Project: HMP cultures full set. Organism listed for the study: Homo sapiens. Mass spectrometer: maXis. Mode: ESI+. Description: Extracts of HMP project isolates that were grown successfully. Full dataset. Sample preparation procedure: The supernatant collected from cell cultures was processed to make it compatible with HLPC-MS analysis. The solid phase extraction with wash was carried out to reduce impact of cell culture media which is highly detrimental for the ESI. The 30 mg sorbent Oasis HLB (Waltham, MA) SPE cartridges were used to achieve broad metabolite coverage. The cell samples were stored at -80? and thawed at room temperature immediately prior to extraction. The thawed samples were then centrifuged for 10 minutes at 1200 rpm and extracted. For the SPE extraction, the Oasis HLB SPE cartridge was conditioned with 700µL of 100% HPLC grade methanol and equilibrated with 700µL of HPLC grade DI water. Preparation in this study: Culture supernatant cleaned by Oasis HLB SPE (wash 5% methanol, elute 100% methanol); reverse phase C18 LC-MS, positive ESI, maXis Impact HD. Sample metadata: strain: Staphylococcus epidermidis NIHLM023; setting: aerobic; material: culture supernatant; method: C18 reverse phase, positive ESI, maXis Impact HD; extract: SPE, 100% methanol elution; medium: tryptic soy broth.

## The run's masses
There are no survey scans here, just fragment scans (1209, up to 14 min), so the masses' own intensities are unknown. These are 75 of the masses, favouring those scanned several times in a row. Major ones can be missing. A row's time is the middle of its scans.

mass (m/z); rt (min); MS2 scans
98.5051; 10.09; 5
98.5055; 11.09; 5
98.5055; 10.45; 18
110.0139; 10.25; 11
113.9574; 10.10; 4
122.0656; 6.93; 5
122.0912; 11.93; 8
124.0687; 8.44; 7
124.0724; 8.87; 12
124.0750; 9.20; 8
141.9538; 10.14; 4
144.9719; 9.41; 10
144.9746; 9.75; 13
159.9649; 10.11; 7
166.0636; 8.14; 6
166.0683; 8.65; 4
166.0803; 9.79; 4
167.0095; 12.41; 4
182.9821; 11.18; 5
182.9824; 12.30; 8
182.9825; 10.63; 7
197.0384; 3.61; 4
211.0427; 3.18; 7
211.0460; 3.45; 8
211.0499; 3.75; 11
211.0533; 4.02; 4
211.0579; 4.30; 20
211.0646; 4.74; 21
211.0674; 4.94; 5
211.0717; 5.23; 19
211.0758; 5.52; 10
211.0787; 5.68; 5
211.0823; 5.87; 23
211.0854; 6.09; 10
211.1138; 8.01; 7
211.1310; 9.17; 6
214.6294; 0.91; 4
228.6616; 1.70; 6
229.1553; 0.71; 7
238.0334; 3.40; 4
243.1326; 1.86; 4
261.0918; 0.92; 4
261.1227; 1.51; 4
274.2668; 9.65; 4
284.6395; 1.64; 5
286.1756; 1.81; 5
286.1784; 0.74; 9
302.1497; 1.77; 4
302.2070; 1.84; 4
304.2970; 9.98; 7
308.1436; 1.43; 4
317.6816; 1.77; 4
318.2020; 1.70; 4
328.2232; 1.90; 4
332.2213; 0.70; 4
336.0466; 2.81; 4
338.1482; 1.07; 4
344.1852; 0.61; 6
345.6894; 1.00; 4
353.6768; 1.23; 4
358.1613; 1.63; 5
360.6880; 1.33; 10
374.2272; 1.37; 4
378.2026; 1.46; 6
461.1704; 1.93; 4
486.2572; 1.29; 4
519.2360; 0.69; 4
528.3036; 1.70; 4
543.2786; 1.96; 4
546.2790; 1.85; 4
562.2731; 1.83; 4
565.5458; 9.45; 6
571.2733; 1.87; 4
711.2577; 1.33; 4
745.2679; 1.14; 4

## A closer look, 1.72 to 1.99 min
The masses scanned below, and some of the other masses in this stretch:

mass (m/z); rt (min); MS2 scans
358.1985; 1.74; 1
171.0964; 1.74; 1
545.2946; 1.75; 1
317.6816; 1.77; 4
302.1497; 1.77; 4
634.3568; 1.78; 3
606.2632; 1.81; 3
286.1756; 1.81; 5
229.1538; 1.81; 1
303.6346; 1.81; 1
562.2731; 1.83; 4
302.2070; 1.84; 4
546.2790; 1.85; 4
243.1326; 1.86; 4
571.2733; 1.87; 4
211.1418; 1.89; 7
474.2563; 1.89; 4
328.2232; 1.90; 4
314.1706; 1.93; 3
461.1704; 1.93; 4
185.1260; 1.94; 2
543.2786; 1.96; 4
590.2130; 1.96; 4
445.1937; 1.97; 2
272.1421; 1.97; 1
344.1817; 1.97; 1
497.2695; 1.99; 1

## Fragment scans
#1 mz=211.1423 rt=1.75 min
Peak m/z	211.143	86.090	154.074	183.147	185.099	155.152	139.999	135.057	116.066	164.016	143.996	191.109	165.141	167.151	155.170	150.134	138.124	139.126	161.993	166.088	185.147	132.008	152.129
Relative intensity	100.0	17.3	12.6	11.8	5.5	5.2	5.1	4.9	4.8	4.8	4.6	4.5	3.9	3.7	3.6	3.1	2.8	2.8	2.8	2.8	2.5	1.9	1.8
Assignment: Composition C11H19N2O2+; not identified further. This scan alone may not settle the call.

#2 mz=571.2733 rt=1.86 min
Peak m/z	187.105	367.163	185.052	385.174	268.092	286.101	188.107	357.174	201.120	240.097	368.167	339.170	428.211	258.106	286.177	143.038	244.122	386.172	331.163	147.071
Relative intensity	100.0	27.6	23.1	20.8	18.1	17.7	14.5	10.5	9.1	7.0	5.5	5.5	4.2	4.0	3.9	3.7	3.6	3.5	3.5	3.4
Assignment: C24H39N6O10+; most likely C24H38N6O10 as [M+H]+. No structure assigned. This scan alone may not settle the call.
Assigned peaks:
- 240.097: C10H14N3O4+
- 268.092: C11H14N3O5+
- 385.174: C21H25N2O5+
- 428.211: C18H30N5O7+

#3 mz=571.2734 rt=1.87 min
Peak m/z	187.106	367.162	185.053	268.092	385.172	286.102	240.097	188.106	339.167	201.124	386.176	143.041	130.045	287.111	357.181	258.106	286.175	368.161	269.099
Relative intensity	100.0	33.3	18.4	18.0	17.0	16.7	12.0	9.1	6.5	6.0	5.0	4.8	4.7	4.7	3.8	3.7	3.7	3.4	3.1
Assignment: C24H39N6O10+; most likely C24H38N6O10 as [M+H]+. No structure assigned.
Assigned peaks:
- 201.124: C9H17N2O3+
- 240.097: C10H14N3O4+
- 268.092: C11H14N3O5+
- 286.102: C11H16N3O6+

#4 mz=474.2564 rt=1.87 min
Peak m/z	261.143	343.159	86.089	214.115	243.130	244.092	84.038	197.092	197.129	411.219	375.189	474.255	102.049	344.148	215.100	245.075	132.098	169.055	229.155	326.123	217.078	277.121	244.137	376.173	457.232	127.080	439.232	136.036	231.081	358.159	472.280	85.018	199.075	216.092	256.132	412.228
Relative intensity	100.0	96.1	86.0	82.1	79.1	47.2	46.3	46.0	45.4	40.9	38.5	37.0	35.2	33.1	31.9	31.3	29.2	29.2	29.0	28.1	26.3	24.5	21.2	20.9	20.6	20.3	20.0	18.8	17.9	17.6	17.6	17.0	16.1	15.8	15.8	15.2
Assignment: Best ion formula, uncertain: C20H36N5O8+.
Assigned peaks:
- 197.092: C9H13N2O3+
- 197.129: C10H17N2O2+
- 199.075: C13H11O2+
- 229.155: C11H21N2O3+
- 243.130: C6H19N4O6+
- 244.092: C9H14N3O5+
- 256.132: C16H18NO2+
- 261.143: C11H21N2O5+
- 326.123: C15H20NO7+
- 343.159: C14H23N4O6+
- 358.159: C15H24N3O7+
- 411.219: C19H31N4O6+ loss of CH5NO2
- 412.228: C19H32N4O6+•
- 474.255: C20H36N5O8+ precursor

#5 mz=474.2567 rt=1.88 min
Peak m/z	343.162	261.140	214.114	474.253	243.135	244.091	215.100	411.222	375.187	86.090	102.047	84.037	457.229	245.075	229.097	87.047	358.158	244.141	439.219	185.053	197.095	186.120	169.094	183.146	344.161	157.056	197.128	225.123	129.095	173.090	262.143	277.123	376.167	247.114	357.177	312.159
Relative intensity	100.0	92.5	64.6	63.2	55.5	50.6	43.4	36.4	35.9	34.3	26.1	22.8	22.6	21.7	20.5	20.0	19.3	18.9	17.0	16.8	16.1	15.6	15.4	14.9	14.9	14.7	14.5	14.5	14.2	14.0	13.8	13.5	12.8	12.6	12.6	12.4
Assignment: C20H36N5O8+; most likely C20H35N5O8 as [M+H]+. No structure assigned. This scan alone may not settle the call.
Assigned peaks:
- 102.047: C8H6+•
- 197.095: C14H13O+
- 197.128: C10H17N2O2+
- 215.100: C7H13N5O3+•
- 225.123: C11H17N2O3+
- 229.097: C13H13N2O2+
- 243.135: C14H17N3O+•
- 244.091: C9H14N3O5+
- 245.075: C9H13N2O6+
- 344.161: C18H22N3O4+
- 357.177: C15H25N4O6+
- 358.158: C15H24N3O7+
- 375.187: C15H27N4O7+ loss of C5H9NO
- 376.167: C15H26N3O8+ loss of C5H10N2
- 411.222: C19H31N4O6+ loss of CH5NO2
- 439.219: C20H31N4O7+ loss of H2O + NH3
- 457.229: C20H33N4O8+ loss of NH3
- 474.253: C20H36N5O8+ precursor

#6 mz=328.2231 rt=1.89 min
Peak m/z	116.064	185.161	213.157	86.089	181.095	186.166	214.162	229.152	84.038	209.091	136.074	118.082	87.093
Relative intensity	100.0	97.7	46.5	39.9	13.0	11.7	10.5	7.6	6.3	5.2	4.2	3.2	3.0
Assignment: Composition C16H30N3O4+; not identified further. This scan alone may not settle the call. Much of the strong signal is not assigned to this ion.

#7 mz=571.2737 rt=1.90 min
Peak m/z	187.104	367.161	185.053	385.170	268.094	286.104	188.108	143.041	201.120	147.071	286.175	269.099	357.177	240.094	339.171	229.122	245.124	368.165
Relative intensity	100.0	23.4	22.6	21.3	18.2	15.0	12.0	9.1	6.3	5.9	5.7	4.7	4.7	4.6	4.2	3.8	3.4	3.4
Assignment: C24H39N6O10+; most likely C24H38N6O10 as [M+H]+. No structure assigned. This scan alone may not settle the call.
Assigned peaks:
- 240.094: C5H14N5O6+
- 286.104: C11H16N3O6+
- 286.175: C13H24N3O4+
- 385.170: C16H25N4O7+

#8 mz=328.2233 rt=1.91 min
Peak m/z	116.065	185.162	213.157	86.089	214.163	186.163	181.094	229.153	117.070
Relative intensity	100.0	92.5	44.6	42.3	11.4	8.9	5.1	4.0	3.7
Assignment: Composition C16H30N3O4+; not identified further. This scan alone may not settle the call. Much of the strong signal is not assigned to this ion.

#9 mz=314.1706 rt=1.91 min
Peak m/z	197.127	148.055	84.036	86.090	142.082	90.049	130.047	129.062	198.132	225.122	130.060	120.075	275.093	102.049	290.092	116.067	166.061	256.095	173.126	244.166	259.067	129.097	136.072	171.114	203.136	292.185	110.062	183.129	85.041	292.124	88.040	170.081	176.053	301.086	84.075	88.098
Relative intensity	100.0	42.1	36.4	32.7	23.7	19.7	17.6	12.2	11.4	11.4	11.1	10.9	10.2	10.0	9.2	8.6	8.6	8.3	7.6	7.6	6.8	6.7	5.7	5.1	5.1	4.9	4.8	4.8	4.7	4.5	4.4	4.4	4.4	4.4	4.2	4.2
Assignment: C14H24N3O5+; most likely C14H23N3O5 as [M+H]+. No structure assigned. Much of the strong signal is not assigned to this ion.

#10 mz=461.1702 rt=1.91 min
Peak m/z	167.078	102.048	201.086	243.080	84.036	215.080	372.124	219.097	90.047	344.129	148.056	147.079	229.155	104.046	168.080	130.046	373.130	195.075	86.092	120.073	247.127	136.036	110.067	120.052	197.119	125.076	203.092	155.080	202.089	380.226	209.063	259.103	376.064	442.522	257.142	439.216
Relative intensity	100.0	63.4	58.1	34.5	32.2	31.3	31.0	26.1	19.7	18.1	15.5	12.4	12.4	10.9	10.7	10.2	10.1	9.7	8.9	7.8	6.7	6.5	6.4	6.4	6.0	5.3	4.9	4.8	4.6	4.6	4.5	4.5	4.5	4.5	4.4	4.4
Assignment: C18H29N4O8S+; most likely C18H28N4O8S as [M+H]+. No structure assigned.
Assigned peaks:
- 90.047: C7H6+•
- 147.079: C10H11O+
- 195.075: C9H11N2O3+
- 201.086: C8H13N2O4+
- 209.063: C11H13O2S+
- 219.097: C8H15N2O5+
- 229.155: C11H21N2O3+
- 257.142: C11H21N4OS+
- 259.103: C9H15N4O5+
Possible structures for C18H28N4O8S [M+H]+ (probability):
- 21% CSCCC(NC(=O)C1CCC(=O)N1)C(=O)NC(CCC(=O)O)C(=O)NC(C)C(=O)O (in silico)
- 79% something else

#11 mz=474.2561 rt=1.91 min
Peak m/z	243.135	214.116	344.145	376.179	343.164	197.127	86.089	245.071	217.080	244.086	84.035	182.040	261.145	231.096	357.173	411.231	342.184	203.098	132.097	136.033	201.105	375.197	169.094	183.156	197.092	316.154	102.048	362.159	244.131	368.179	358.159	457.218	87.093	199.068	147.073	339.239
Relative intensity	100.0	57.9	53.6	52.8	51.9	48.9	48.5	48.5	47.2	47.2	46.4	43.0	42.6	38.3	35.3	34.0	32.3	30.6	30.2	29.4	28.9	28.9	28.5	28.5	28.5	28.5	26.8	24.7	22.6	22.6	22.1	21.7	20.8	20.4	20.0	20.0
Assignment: C20H36N5O8+; most likely C20H35N5O8 as [M+H]+. No structure assigned. This scan alone may not settle the call.
Assigned peaks:
- 182.040: C3H8N3O6+
- 197.092: C9H13N2O3+
- 217.080: C8H13N2O5+
- 231.096: C9H15N2O5+
- 244.086: C16H10N3+
- 261.145: C11H21N2O5+
- 316.154: C18H22NO4+
- 342.184: C12H28N3O8+
- 343.164: C19H23N2O4+
- 344.145: C14H22N3O7+
- 358.159: C15H24N3O7+
- 375.197: C16H29N3O7+•
- 376.179: C14H26N5O7+ loss of C6H10O

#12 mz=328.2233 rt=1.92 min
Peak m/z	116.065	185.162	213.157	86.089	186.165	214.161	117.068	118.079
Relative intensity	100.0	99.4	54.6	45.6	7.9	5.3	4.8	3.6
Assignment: Composition C16H30N3O4+; not identified further. This scan alone may not settle the call. Much of the strong signal is not assigned to this ion.

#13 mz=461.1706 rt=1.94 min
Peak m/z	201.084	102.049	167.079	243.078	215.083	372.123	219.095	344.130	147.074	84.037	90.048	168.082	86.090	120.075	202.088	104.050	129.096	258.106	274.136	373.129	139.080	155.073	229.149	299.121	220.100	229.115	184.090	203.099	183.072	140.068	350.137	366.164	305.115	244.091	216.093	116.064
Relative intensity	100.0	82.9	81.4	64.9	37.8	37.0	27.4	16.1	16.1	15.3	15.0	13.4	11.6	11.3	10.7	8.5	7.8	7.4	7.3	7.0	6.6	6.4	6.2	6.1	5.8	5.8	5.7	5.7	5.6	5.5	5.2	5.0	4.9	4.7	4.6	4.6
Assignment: C18H29N4O8S+; most likely C18H28N4O8S as [M+H]+. No structure assigned.
Assigned peaks:
- 104.050: C7H6N+
- 184.090: C8H14N3S+
- 229.115: C5H17N4O6+
- 274.136: C15H20N3S+
- 305.115: C12H21N2O5S+
- 350.137: C13H24N3O6S+
- 366.164: C17H24N3O6+ loss of CH5NO2S
- 372.123: C15H22N3O6S+ loss of C3H7NO2
Possible structures for C18H28N4O8S [M+H]+ (probability):
- 21% CSCCC(NC(=O)C1CCC(=O)N1)C(=O)NC(CCC(=O)O)C(=O)NC(C)C(=O)O (in silico)
- 79% something else

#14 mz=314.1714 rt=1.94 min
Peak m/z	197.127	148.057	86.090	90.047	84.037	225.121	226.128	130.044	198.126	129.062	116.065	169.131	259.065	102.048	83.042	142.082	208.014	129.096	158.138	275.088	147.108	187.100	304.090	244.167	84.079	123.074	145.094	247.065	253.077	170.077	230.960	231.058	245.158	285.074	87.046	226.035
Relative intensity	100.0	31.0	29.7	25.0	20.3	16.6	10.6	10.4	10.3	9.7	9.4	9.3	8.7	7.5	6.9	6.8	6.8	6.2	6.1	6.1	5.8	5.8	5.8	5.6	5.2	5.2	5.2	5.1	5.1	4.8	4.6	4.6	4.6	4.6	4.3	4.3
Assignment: C14H24N3O5+; most likely C14H23N3O5 as [M+H]+. No structure assigned.

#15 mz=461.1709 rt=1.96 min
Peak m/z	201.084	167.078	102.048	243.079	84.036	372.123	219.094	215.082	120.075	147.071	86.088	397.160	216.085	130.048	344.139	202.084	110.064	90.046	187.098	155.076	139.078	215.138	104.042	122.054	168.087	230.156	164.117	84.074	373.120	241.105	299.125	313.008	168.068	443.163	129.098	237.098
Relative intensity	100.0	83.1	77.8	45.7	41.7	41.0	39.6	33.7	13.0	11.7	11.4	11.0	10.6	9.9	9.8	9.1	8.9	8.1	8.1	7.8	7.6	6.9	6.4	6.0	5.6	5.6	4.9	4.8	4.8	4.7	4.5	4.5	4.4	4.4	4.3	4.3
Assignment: C18H29N4O8S+; most likely C18H28N4O8S as [M+H]+. No structure assigned.
Assigned peaks:
- 120.075: C3H10N3O2+
- 164.117: C9H14N3+
- 168.068: C5H14NO3S+
- 168.087: C5H14NO5+
- 187.098: C10H11N4+
- 215.082: C12H11N2O2+
- 215.138: C10H19N2O3+
- 219.094: C12H15N2S+
- 230.156: C12H24NOS+
- 372.123: C15H22N3O6S+ loss of C3H7NO2
Possible structures for C18H28N4O8S [M+H]+ (probability):
- 21% CSCCC(NC(=O)C1CCC(=O)N1)C(=O)NC(CCC(=O)O)C(=O)NC(C)C(=O)O (in silico)
- 79% something else

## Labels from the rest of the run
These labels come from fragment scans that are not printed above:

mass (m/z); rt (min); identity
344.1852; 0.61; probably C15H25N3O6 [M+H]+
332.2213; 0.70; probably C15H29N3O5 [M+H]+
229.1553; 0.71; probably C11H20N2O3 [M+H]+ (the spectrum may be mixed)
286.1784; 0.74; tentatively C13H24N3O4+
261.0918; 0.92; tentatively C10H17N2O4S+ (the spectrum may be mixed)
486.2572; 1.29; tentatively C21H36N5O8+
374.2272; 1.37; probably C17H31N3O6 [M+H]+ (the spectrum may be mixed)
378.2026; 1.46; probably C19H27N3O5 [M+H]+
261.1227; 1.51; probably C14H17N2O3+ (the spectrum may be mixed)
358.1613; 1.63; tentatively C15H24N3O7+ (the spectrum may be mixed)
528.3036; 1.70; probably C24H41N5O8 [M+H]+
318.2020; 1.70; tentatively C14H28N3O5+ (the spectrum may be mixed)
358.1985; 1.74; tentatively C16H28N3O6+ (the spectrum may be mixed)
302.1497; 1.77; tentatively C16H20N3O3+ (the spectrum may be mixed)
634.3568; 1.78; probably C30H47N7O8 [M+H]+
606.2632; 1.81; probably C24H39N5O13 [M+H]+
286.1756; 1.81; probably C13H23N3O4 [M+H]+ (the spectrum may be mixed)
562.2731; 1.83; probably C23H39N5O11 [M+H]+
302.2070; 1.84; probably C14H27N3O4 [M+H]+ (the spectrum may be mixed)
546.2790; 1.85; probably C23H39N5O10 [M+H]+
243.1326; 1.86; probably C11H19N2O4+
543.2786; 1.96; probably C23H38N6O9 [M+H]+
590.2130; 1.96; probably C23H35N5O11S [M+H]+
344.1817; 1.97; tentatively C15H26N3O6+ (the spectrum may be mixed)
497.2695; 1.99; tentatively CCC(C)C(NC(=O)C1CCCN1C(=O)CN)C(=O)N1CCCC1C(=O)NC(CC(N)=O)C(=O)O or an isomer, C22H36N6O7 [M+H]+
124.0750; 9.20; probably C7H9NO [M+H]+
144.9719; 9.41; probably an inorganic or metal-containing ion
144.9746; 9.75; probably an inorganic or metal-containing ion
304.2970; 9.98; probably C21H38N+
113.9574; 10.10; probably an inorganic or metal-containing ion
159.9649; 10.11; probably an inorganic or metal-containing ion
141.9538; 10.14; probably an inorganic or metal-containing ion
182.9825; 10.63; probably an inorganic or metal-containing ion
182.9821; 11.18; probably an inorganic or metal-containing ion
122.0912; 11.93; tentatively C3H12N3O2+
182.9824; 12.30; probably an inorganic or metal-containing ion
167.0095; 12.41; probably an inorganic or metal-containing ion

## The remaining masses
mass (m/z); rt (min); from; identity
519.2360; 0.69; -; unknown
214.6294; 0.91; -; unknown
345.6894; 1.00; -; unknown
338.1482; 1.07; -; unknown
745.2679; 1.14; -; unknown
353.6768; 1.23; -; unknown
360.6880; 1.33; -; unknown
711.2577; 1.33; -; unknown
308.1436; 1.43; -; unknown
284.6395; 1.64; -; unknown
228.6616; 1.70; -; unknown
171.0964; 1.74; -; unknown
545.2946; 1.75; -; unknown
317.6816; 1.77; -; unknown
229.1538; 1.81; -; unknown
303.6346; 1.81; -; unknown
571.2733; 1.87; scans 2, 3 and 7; probably C24H38N6O10 [M+H]+
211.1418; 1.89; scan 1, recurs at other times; probably C11H19N2O2+ (perhaps background, or a peak's tail)
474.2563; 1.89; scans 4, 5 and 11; probably C20H35N5O8 [M+H]+
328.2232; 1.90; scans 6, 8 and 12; probably C16H30N3O4+ (the spectrum may be mixed)
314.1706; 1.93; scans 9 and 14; probably C14H23N3O5 [M+H]+ (the spectrum may be mixed)
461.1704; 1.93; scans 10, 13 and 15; probably C18H28N4O8S [M+H]+
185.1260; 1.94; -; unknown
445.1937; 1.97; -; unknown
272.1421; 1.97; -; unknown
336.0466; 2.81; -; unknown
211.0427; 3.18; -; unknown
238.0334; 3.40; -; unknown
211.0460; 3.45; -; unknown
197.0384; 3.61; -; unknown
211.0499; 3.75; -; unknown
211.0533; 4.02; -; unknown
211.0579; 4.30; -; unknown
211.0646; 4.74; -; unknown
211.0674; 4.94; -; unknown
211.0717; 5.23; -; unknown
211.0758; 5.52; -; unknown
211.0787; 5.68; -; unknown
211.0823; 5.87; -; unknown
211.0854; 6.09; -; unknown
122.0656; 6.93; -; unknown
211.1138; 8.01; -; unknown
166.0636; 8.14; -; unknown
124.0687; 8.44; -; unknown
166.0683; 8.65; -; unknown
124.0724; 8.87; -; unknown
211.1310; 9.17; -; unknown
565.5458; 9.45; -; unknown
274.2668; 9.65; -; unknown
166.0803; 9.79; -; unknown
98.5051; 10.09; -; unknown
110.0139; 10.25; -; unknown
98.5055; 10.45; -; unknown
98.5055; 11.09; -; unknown